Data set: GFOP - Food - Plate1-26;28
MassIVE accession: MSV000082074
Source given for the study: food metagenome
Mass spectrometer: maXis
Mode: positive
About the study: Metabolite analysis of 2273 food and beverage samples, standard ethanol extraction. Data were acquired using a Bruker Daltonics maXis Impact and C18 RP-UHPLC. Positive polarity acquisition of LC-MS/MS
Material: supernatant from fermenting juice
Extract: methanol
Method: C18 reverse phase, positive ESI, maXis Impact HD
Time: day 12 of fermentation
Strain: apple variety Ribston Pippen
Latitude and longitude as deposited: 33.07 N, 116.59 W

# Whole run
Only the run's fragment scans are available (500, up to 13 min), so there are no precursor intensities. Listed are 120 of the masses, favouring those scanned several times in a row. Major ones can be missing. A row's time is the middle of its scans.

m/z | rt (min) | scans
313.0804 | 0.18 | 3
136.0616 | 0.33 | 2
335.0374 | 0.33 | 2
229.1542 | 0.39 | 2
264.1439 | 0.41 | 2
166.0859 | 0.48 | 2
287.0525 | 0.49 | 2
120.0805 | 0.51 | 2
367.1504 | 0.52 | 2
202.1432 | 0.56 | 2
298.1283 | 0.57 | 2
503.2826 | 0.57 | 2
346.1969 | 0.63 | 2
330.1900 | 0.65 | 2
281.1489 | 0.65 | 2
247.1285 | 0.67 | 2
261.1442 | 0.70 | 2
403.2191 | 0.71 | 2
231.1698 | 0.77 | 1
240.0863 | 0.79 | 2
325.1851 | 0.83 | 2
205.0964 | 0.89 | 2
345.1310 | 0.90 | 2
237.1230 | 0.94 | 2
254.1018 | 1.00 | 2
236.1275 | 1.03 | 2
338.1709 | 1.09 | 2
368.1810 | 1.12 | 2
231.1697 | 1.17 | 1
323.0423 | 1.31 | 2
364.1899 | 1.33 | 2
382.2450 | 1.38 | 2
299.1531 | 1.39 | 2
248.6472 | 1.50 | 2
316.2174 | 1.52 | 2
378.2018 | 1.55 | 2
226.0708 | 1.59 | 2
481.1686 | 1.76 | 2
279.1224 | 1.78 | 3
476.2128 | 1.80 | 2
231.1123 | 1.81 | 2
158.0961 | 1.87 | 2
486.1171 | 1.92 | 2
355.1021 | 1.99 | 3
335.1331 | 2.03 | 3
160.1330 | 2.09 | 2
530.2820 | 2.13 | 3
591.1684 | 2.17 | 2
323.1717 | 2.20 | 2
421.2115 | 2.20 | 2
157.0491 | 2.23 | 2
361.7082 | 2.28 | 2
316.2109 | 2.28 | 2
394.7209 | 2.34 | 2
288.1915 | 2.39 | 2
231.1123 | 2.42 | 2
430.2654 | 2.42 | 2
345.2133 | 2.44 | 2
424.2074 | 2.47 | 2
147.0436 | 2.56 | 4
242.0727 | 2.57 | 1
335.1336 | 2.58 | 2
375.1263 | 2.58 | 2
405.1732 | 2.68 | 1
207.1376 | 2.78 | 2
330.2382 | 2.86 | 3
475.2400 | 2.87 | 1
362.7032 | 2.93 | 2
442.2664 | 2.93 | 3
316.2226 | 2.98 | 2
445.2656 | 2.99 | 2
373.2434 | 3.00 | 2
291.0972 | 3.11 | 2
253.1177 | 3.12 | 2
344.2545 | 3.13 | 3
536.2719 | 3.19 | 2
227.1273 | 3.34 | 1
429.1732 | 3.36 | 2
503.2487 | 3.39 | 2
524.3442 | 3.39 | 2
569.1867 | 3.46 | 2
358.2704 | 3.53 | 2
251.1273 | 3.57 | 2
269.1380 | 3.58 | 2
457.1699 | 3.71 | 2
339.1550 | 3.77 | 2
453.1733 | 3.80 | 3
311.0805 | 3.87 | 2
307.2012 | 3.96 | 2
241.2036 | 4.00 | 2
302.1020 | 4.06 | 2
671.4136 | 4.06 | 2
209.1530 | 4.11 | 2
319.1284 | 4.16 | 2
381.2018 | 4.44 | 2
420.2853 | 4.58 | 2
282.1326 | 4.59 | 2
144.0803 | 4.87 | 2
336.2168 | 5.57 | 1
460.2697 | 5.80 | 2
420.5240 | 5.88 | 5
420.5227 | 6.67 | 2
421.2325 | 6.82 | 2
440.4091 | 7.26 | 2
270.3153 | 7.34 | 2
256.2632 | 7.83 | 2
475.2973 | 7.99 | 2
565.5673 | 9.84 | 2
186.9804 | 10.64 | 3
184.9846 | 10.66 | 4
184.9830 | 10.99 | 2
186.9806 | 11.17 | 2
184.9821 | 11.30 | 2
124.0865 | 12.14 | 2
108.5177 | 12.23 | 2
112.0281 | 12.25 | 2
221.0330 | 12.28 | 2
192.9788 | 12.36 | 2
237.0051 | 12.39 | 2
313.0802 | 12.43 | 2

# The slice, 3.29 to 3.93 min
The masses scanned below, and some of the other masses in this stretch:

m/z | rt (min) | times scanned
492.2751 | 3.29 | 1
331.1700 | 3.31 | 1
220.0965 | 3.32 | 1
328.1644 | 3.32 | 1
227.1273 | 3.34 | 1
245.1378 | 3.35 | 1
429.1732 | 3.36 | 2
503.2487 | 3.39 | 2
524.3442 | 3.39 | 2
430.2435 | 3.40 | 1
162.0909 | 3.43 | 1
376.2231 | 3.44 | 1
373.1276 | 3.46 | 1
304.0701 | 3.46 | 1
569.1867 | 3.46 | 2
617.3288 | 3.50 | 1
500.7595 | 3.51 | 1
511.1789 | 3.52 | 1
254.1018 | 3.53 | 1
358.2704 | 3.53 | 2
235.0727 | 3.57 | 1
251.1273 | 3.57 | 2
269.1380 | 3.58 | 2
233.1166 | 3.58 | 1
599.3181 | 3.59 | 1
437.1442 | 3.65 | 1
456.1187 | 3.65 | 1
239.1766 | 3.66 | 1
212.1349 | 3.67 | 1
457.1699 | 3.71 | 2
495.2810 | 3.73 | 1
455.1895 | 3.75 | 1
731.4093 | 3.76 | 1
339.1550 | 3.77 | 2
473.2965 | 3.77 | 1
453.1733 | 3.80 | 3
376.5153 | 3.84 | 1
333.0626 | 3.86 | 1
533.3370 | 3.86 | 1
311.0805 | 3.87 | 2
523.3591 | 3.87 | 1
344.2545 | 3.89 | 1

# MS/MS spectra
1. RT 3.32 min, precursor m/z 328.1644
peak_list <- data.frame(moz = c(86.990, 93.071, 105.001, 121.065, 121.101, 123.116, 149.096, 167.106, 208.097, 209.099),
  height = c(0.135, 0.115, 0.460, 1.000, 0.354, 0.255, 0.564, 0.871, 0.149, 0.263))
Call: Fragments with one fitting formula: 149.096 C10H13O+, 123.116 C9H15+, 121.101 C9H13+.

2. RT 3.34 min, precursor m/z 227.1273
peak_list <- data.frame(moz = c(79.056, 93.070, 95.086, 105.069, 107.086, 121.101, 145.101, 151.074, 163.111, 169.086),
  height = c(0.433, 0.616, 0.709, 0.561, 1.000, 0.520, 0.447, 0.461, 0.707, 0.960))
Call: Ion C12H19O4+, likely [M+H]+ of C12H18O4; structure open. Estimated probability 0.88.
Annotated peaks:
- 169.086: C9H13O3+ (loss of C3H6O)
- 163.111: C11H15O+ (loss of CH2O2 + H2O)
- 145.101: C11H13+
- 121.101: C9H13+
- 107.086: C8H11+
- 105.069: C8H9+
- 95.086: C7H11+
- 93.070: C7H9+

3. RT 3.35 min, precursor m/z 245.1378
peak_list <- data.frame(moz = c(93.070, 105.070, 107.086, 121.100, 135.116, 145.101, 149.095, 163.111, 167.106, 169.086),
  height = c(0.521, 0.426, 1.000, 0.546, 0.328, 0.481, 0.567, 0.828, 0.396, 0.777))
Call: Ion C12H21O5+, likely [M+H]+ of C12H20O5; structure open. Estimated probability 0.95.
Annotated peaks:
- 169.086: C9H13O3+ (loss of C3H8O2)
- 167.106: C10H15O2+ (loss of C2H6O3)
- 163.111: C11H15O+
- 149.095: C10H13O+
- 145.101: C11H13+
- 135.116: C10H15+
- 121.100: C9H13+
- 107.086: C8H11+
- 105.070: C8H9+
- 93.070: C7H9+

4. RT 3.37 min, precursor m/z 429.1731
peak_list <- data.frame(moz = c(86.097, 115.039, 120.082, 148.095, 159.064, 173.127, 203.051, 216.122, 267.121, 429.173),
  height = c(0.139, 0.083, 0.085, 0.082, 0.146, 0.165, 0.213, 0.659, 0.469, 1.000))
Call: Losses from the precursor: C6H10O5 to 267.121. Fragments with one fitting formula: 115.039 C5H7O3+, 86.097 C5H12N+. Possible markers: 86.097 (leucine or isoleucine immonium).

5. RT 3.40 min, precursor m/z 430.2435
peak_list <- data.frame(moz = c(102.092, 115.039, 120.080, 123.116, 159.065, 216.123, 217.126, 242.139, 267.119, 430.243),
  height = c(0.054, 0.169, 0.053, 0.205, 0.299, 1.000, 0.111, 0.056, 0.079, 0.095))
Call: Likely COC(=O)CCC(=O)OCCN1C(C)(C)CC(OC(=O)CCC(=O)OC)CC1(C)C (C21H35NO8, [M+H]+). Estimated probability 0.76. Likely class: Carboxylic acids and derivatives.
Annotated peaks:
- 430.243: C21H36NO8+ (precursor)
- 242.139: C12H20NO4+
- 216.123: C10H18NO4+
- 159.065: C7H11O4+
- 123.116: C9H15+
- 115.039: C5H7O3+
- 102.092: C5H12NO+
Possible structures for C21H35NO8 [M+H]+ (probability):
- 0.76 COC(=O)CCC(=O)OCCN1C(C)(C)CC(OC(=O)CCC(=O)OC)CC1(C)C
- 0.24 something else

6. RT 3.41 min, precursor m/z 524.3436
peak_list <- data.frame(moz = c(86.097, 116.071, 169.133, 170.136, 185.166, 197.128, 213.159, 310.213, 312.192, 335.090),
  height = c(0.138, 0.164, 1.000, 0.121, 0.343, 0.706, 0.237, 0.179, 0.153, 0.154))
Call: Ion C26H46N5O6+, likely [M+H]+ of C26H45N5O6; structure open. Estimated probability 0.95. Likely class: Polypeptides.
Annotated peaks:
- 312.192: C15H26N3O4+
- 310.213: C16H28N3O3+
- 213.159: C11H21N2O2+
- 197.128: C10H17N2O2+
- 169.133: C9H17N2O+
- 86.097: C5H12N+
Possible structures for C26H45N5O6 [M+H]+ (probability):
- 0.45 CC(C)CC(NC(=O)C(N)C(C)C)C(=O)N1CCCC1C(=O)NC(C(=O)N1CCCC1C(=O)O)C(C)C
- 0.05 CCC(C)C(NC(=O)C(N)C(C)C)C(=O)N1CCCC1C(=O)NC(C(=O)N1CCCC1C(=O)O)C(C)C (in silico)
- 0.50 something else

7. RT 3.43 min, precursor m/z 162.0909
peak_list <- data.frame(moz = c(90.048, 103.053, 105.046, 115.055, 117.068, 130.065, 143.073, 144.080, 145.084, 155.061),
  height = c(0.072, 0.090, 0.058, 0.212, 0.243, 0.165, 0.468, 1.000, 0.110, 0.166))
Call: Likely Indole-3-ethanol, OCCc1c[nH]c2ccccc12 (C10H11NO, [M+H]+). Estimated probability 0.76. Likely class: Indoles and derivatives.
Annotated peaks:
- 144.080: C10H10N+ (loss of H2O)
- 143.073: C10H9N+•
- 130.065: C9H8N+ indolylmethyl (quinolinium)
- 115.055: C9H7+ (loss of CH5NO)
Possible structures for C10H11NO [M+H]+ (probability):
- 0.76 Indole-3-ethanol, OCCc1c[nH]c2ccccc12
- 0.24 something else

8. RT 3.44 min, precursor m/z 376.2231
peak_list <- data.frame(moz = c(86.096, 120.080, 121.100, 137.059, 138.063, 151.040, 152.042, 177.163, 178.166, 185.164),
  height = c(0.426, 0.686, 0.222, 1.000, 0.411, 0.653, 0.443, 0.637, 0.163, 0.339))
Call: Fragments with one fitting formula: 86.096 C5H12N+. Possible markers: 86.096 (leucine or isoleucine immonium). Tentative formulas, best first: C20H30N3O4+, score 0.39.

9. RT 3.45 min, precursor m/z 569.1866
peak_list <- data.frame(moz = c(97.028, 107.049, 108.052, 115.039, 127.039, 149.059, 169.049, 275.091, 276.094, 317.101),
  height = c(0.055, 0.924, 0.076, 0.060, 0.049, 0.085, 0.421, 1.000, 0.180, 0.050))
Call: Ion C26H33O14+, likely [M+H]+ of C26H32O14; structure open. Estimated probability 1.00. Likely class: Flavonoids.
Annotated peaks:
- 317.101: C17H17O6+
- 275.091: C15H15O5+
- 169.049: C8H9O4+
- 149.059: C9H9O2+
- 127.039: C6H7O3+
- 115.039: C5H7O3+
- 107.049: C7H7O+
- 97.028: C5H5O2+

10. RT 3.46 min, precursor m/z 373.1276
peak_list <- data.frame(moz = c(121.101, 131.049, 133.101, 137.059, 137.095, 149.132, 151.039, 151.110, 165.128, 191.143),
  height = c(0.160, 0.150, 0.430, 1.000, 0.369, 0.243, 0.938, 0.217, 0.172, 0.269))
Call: Ion C20H21O7+, likely [M+H]+ of C20H20O7; structure open. Estimated probability 0.96.
Annotated peaks:
- 151.039: C8H7O3+
- 137.095: C9H13O+
- 137.059: C8H9O2+
- 133.101: C10H13+
- 131.049: C9H7O+
- 121.101: C9H13+
Possible structures for C20H20O7 [M+H]+ (probability):
- 0.10 COc1cc(C2OC(=O)C3C(c4ccc(O)c(OC)c4)OCC23)ccc1O
- 0.06 COc1cc(C2OC(c3ccc(O)c(OC)c3)C3C(=O)OCC23)ccc1O
- 0.06 COc1cc(CC2C(=O)OCC2C(=O)c2ccc(O)c(OC)c2)ccc1O
- 0.78 something else

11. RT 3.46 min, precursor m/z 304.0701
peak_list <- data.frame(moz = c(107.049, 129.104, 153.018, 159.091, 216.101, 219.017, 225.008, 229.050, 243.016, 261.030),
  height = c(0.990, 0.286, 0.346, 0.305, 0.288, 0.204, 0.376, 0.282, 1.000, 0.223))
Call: No annotation.

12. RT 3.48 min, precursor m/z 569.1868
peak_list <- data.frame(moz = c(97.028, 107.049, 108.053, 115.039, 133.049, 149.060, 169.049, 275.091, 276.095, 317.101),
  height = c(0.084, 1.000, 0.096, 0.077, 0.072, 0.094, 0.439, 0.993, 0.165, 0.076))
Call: Ion C26H33O14+, likely [M+H]+ of C26H32O14; structure open. Estimated probability 1.00. Likely class: Flavonoids.
Annotated peaks:
- 317.101: C17H17O6+
- 275.091: C15H15O5+
- 169.049: C8H9O4+
- 149.060: C9H9O2+
- 133.049: C5H9O4+
- 115.039: C5H7O3+
- 107.049: C7H7O+
- 97.028: C5H5O2+

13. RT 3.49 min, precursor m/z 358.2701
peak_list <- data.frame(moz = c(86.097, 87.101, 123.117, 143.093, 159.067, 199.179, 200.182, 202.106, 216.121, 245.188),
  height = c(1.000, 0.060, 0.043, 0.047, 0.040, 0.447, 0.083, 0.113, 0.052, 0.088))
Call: Ion C18H36N3O4+, likely [M+H]+ of C18H35N3O4; structure open. Estimated probability 0.95.
Annotated peaks:
- 202.106: C9H16NO4+
- 199.179: C11H23N2O+
- 123.117: C9H15+
- 86.097: C5H12N+
Possible structures for C18H35N3O4 [M+H]+ (probability):
- 0.15 Leu-leu-leu, CC(C)CC(N)C(=O)NC(CC(C)C)C(=O)NC(CC(C)C)C(=O)O
- 0.04 Ile-Ile-Ile, CCC(C)C(N)C(=O)NC(C(=O)NC(C(=O)O)C(C)CC)C(C)CC
- 0.81 something else

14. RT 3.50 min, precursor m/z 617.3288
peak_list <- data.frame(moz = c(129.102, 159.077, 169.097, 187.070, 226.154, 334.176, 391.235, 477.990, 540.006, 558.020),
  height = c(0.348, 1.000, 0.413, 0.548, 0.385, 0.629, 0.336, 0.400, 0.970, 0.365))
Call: No confident match or formula.

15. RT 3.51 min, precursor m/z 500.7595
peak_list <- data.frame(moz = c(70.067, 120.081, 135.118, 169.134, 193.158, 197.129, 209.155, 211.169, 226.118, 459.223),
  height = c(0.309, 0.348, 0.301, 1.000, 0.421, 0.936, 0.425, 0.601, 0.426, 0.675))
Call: Fragments with one fitting formula: 169.134 C9H17N2O+.

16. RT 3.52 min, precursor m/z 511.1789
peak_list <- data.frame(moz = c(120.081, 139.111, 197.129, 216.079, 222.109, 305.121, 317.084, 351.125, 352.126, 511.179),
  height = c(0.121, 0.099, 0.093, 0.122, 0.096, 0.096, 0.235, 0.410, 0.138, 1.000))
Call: Unknown.

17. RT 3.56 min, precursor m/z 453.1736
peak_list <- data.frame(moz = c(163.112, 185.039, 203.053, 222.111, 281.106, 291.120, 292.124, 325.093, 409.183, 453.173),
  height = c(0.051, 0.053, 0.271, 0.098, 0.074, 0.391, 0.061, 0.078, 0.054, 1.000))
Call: Losses from the precursor: CO2 to 409.183, C6H10O5 to 291.120. Fragments with one fitting formula: 163.112 C11H15O+.

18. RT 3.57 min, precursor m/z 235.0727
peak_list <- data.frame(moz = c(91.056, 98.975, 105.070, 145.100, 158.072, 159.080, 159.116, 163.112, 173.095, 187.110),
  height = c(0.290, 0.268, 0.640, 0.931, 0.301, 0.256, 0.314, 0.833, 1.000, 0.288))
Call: Fragments with one fitting formula: 105.070 C8H9+.

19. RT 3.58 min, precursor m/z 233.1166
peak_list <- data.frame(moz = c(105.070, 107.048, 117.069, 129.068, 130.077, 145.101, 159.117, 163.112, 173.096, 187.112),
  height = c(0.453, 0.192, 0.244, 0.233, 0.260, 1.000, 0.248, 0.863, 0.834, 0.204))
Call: Ion C14H17O3+, likely [M+H]+ of C14H16O3; structure open. Estimated probability 0.78.
Annotated peaks:
- 187.112: C13H15O+ (loss of CH2O2)
- 173.096: C12H13O+ (loss of C2H4O2)
- 163.112: C11H15O+ (loss of C3H2O2)
- 159.117: C12H15+ (loss of C2H2O3)
- 145.101: C11H13+ (loss of C3H4O3)
- 130.077: C10H10+•
- 117.069: C9H9+
- 107.048: C7H7O+
- 105.070: C8H9+

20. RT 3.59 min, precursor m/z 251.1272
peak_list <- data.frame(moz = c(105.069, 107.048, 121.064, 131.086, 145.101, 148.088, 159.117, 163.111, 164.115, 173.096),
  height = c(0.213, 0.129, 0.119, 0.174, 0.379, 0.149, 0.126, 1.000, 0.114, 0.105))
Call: Ion C14H19O4+, likely [M+H]+ of C14H18O4; structure open. Estimated probability 0.74.
Annotated peaks:
- 173.096: C12H13O+ (loss of C2H6O3)
- 163.111: C11H15O+ (loss of C3H4O3)
- 159.117: C12H15+ (loss of C2H4O4)
- 148.088: C10H12O+•
- 145.101: C11H13+
- 131.086: C10H11+
- 121.064: C8H9O+
- 107.048: C7H7O+
- 105.069: C8H9+

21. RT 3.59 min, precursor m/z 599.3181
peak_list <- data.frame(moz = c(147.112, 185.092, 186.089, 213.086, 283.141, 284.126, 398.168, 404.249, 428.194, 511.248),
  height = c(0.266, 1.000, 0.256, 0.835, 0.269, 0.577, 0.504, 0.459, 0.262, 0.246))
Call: Fragments with one fitting formula: 147.112 C6H15N2O2+.

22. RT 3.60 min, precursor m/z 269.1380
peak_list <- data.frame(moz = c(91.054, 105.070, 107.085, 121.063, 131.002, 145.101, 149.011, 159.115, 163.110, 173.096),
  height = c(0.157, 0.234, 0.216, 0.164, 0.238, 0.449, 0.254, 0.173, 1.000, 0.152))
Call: The ion is C14H21O5+. This scan alone may not settle the call.

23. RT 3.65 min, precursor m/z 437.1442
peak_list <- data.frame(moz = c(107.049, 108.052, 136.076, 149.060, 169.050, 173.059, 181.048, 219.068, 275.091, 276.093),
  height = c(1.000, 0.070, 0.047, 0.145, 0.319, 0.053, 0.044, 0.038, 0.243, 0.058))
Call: [M+H]+, C21H24O10, O=C(CCc1ccc(O)cc1)c1c(O)cc(O)cc1OC1OC(CO)C(O)C(O)C1O, Phloridzin [level 2] Stereochemistry is not determined. Compound class: Phenylpropanoids and polyketides > Flavonoids.
Annotated peaks:
- 275.091: C15H15O5+
- 181.048: C9H9O4+
- 173.059: C11H9O2+
- 169.050: C8H9O4+
- 149.060: C9H9O2+
- 107.049: C7H7O+

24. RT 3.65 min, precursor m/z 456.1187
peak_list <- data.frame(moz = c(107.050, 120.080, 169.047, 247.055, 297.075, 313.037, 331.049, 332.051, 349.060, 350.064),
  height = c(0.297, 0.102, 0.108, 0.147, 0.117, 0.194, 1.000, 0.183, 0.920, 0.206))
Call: Fragments with one fitting formula: 107.050 C7H7O+.

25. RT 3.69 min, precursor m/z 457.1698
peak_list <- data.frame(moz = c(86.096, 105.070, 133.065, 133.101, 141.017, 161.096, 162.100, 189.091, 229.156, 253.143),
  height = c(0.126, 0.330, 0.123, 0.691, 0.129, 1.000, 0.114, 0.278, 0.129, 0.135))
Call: Losses from the precursor: C12H20O10 to 133.065. Fragments with one fitting formula: 133.101 C10H13+, 105.070 C8H9+, 86.096 C5H12N+.

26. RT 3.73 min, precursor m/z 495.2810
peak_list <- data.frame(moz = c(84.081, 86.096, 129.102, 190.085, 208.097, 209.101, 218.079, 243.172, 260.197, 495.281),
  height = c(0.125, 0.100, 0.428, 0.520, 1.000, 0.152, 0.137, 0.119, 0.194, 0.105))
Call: Ion C24H39N4O7+, likely [M+H]+ of C24H38N4O7; structure open. Estimated probability 0.71.
Annotated peaks:
- 495.281: C24H39N4O7+ (precursor)
- 260.197: C12H26N3O3+
- 243.172: C15H21N3+•
- 208.097: C11H14NO3+
- 190.085: C11H12NO2+
- 129.102: C6H13N2O+
- 86.096: C5H12N+
- 84.081: C5H10N+
Possible structures for C24H38N4O7 [M+H]+ (probability):
- 0.06 CCC(C)C(NC(=O)C(CCCCN)NC(=O)C(Cc1ccc(O)cc1)NC(=O)C(C)O)C(=O)O (in silico)
- 0.04 CCC(C)C(NC(=O)C(Cc1ccc(O)cc1)NC(=O)C(C)O)C(=O)NC(CCCCN)C(=O)O (in silico)
- 0.90 something else

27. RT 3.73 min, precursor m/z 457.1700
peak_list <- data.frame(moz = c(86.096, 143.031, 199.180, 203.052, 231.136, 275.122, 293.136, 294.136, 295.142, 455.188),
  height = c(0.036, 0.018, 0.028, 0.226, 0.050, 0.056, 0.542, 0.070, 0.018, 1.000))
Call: Best ion formula, uncertain: C21H29O11+. This scan alone may not settle the call. Much of the strong signal is not assigned to this ion.

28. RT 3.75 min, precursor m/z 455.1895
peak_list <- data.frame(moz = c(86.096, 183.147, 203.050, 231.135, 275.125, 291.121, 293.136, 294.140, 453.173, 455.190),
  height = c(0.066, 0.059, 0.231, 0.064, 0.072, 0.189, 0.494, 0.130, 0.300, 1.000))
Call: Losses from the precursor: C6H10O5 to 293.136, C6H12O6 to 275.125. Fragments with one fitting formula: 86.096 C5H12N+.

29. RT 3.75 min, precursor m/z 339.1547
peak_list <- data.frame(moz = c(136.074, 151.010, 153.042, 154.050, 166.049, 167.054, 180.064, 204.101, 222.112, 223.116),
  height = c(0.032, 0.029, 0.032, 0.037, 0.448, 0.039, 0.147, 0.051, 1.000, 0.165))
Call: Ion C16H23N2O6+, likely [M+H]+ of C16H22N2O6; structure open. Estimated probability 0.75.
Annotated peaks:
- 222.112: C12H16NO3+
- 204.101: C12H14NO2+
- 180.064: C9H10NO3+
- 166.049: C8H8NO3+
Possible structures for C16H22N2O6 [M+H]+ (probability):
- 0.15 CC(C)CC(Nc1cc(C(=O)O)ccc1O)C(=O)NC(C)C(=O)O (in silico)
- 0.85 something else

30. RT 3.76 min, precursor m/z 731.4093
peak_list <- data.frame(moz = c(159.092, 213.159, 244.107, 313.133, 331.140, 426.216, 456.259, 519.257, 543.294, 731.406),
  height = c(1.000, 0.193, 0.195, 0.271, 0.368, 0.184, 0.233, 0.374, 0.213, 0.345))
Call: Fragments with one fitting formula: 159.092 C10H11N2+. Possible markers: 159.092 (tryptophan immonium).

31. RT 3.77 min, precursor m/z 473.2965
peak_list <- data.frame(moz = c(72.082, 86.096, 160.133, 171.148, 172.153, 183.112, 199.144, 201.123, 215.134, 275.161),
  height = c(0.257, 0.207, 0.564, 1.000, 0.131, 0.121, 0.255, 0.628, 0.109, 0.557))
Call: Fragments with one fitting formula: 160.133 C8H18NO2+, 86.096 C5H12N+. Possible markers: 86.096 (leucine or isoleucine immonium).

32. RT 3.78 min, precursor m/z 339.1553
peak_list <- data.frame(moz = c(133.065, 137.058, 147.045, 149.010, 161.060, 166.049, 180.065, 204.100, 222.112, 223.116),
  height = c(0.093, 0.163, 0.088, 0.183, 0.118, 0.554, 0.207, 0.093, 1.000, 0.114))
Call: Best ion formula, uncertain: C16H23N2O6+. Estimated probability 0.76.
Annotated peaks:
- 222.112: C12H16NO3+
- 180.065: C9H10NO3+
- 166.049: C8H8NO3+
- 161.060: C10H9O2+
- 133.065: C9H9O+
Possible structures for C16H22N2O6 [M+H]+ (probability):
- 0.15 CC(C)CC(Nc1cc(C(=O)O)ccc1O)C(=O)NC(C)C(=O)O (in silico)
- 0.85 something else

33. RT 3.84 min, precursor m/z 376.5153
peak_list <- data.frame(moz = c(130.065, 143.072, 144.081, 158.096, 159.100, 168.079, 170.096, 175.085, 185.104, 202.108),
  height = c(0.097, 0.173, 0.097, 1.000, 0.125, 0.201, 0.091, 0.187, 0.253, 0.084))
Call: Fragments with one fitting formula: 170.096 C12H12N+, 158.096 C11H12N+, 144.081 C10H10N+, 130.065 C9H8N+.

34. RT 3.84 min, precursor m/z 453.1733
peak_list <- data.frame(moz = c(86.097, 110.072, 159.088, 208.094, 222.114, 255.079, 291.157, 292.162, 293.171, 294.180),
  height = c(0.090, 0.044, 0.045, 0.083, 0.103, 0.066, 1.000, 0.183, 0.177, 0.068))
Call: Ion C20H30NaO10+, likely [M+Na]+ of C20H30O10; structure open. This scan alone may not settle the call. Estimated probability 0.92.
Annotated peaks:
- 293.171: C15H26NaO4+
- 291.157: C15H24NaO4+

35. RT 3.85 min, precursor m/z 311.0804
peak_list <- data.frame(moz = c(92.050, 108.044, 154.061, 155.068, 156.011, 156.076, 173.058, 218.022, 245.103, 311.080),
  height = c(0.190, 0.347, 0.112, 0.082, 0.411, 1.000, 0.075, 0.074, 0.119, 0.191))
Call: Likely Sulfadimethoxine, COc1cc(NS(=O)(=O)c2ccc(N)cc2)nc(OC)n1 (C12H14N4O4S, [M+H]+). Estimated probability 0.79. Likely class: Benzene and substituted derivatives.
Annotated peaks:
- 311.080: C12H15N4O4S+ (precursor)
- 245.103: C12H13N4O2+ (loss of H2O2S)
- 218.022: C6H8N3O4S+ (loss of C6H7N)
- 156.076: C6H10N3O2+
- 156.011: C6H6NO2S+
- 154.061: C6H8N3O2+
- 108.044: C6H6NO+
- 92.050: C6H6N+
Possible structures for C12H14N4O4S [M+H]+ (probability):
- 0.79 Sulfadimethoxine, COc1cc(NS(=O)(=O)c2ccc(N)cc2)nc(OC)n1
- 0.09 sulphamoprine, COc1cc(OC)nc(NS(=O)(=O)c2ccc(N)cc2)n1
- 0.05 Sulfadoxine, COc1ncnc(NS(=O)(=O)c2ccc(N)cc2)c1OC
- 0.07 something else

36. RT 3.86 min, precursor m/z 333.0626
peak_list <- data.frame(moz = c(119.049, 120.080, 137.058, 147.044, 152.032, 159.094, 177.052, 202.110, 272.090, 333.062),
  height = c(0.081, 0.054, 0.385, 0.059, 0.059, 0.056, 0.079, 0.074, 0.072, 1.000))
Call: Comes out with scan 35, and together they fit one molecule, C12H14N4O4S, as [M+H]+ there and [M+Na]+ here. Likely Sulfadimethoxine, COc1cc(NS(=O)(=O)c2ccc(N)cc2)nc(OC)n1 (C12H14N4O4S, [M+Na]+). Estimated probability 0.74. Likely class: Benzene and substituted derivatives. This ion alone may not settle the call.
Annotated peaks:
- 333.062: C12H14N4NaO4S+ (precursor)
- 177.052: C8H10NaO3+
- 152.032: C5H7NNaO3+
- 147.044: C9H7O2+
- 137.058: C6H7N3O+•
- 119.049: C8H7O+

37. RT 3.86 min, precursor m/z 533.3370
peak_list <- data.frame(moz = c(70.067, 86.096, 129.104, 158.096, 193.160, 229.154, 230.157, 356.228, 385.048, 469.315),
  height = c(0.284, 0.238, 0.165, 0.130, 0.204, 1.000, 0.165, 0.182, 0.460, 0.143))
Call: Fragments with one fitting formula: 158.096 C11H12N+, 86.096 C5H12N+. Possible markers: 86.096 (leucine or isoleucine immonium).

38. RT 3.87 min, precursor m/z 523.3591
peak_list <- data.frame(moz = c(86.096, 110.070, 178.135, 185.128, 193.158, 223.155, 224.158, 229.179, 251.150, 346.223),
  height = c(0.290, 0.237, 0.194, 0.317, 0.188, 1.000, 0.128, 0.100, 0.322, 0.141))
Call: Fragments with one fitting formula: 110.070 C5H8N3+, 86.096 C5H12N+. Possible markers: 110.070 (histidine immonium), 86.096 (leucine or isoleucine immonium).

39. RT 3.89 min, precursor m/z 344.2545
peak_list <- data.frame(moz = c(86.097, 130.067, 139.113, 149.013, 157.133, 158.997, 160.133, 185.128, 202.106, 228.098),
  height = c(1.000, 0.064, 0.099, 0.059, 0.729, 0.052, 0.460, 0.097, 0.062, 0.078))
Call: Ion C17H34N3O4+, likely [M+H]+ of C17H33N3O4; structure open. Estimated probability 0.98. Likely class: Polypeptides.
Annotated peaks:
- 185.128: C9H17N2O2+
- 160.133: C8H18NO2+
- 157.133: C8H17N2O+
- 86.097: C5H12N+

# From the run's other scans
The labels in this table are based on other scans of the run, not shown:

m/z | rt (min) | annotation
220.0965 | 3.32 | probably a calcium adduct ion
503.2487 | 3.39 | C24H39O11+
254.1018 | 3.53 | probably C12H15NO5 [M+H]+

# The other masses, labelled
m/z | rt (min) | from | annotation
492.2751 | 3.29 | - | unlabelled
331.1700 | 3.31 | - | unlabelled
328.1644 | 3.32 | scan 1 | unlabelled
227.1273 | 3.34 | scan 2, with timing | probably [M+H-H2O]+ of the molecule that gives 245.1378 (C12H20O5)
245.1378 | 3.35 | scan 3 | probably C12H20O5 [M+H]+
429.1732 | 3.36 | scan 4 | unlabelled
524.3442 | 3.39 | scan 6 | probably C26H45N5O6 [M+H]+
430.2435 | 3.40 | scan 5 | likely COC(=O)CCC(=O)OCCN1C(C)(C)CC(OC(=O)CCC(=O)OC)CC1(C)C, C21H35NO8 [M+H]+, usually a lab contaminant
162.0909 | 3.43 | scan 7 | likely Indole-3-ethanol, C10H11NO [M+H]+
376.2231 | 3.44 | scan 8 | unlabelled
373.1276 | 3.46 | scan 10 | probably C20H20O7 [M+H]+
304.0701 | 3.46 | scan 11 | unlabelled
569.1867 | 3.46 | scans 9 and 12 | probably C26H32O14 [M+H]+
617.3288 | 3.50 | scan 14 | unlabelled
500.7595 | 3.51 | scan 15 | unlabelled
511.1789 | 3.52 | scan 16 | unlabelled
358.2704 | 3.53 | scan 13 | probably C18H35N3O4 [M+H]+
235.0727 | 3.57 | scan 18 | unlabelled
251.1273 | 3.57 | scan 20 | probably C14H18O4 [M+H]+
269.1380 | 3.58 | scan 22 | probably C14H21O5+
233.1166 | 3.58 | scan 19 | probably C14H16O3 [M+H]+
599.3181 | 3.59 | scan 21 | unlabelled
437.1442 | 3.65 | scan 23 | putatively Phloridzin or an isomer, C21H24O10 [M+H]+
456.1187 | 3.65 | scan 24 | unlabelled
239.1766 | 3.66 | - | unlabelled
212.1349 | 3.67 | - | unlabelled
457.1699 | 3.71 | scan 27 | tentatively C21H29O11+ (the spectrum may be mixed)
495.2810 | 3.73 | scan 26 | probably C24H38N4O7 [M+H]+
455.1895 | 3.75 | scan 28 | unlabelled
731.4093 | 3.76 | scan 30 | unlabelled
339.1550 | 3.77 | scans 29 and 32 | probably C16H22N2O6 [M+H]+
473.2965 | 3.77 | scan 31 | unlabelled
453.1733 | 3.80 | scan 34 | probably C20H30O10 [M+Na]+
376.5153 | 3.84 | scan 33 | unlabelled
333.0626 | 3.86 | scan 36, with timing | probably [M+Na]+ of the molecule that gives 311.0805 (likely Sulfadimethoxine), often an added standard
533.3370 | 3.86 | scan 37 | unlabelled
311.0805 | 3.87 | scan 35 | likely Sulfadimethoxine, C12H14N4O4S [M+H]+, often an added standard
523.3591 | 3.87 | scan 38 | unlabelled
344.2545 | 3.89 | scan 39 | probably C17H33N3O4 [M+H]+

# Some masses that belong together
- At 3.35 min, 2 masses probably come from one molecule, C12H20O5: 245.1378 [M+H]+ and 227.1273 [M+H-H2O]+.
- At 3.87 min, 2 masses probably come from one molecule, likely Sulfadimethoxine (C12H14N4O4S), often an added standard: 311.0805 [M+H]+ and 333.0626 [M+Na]+.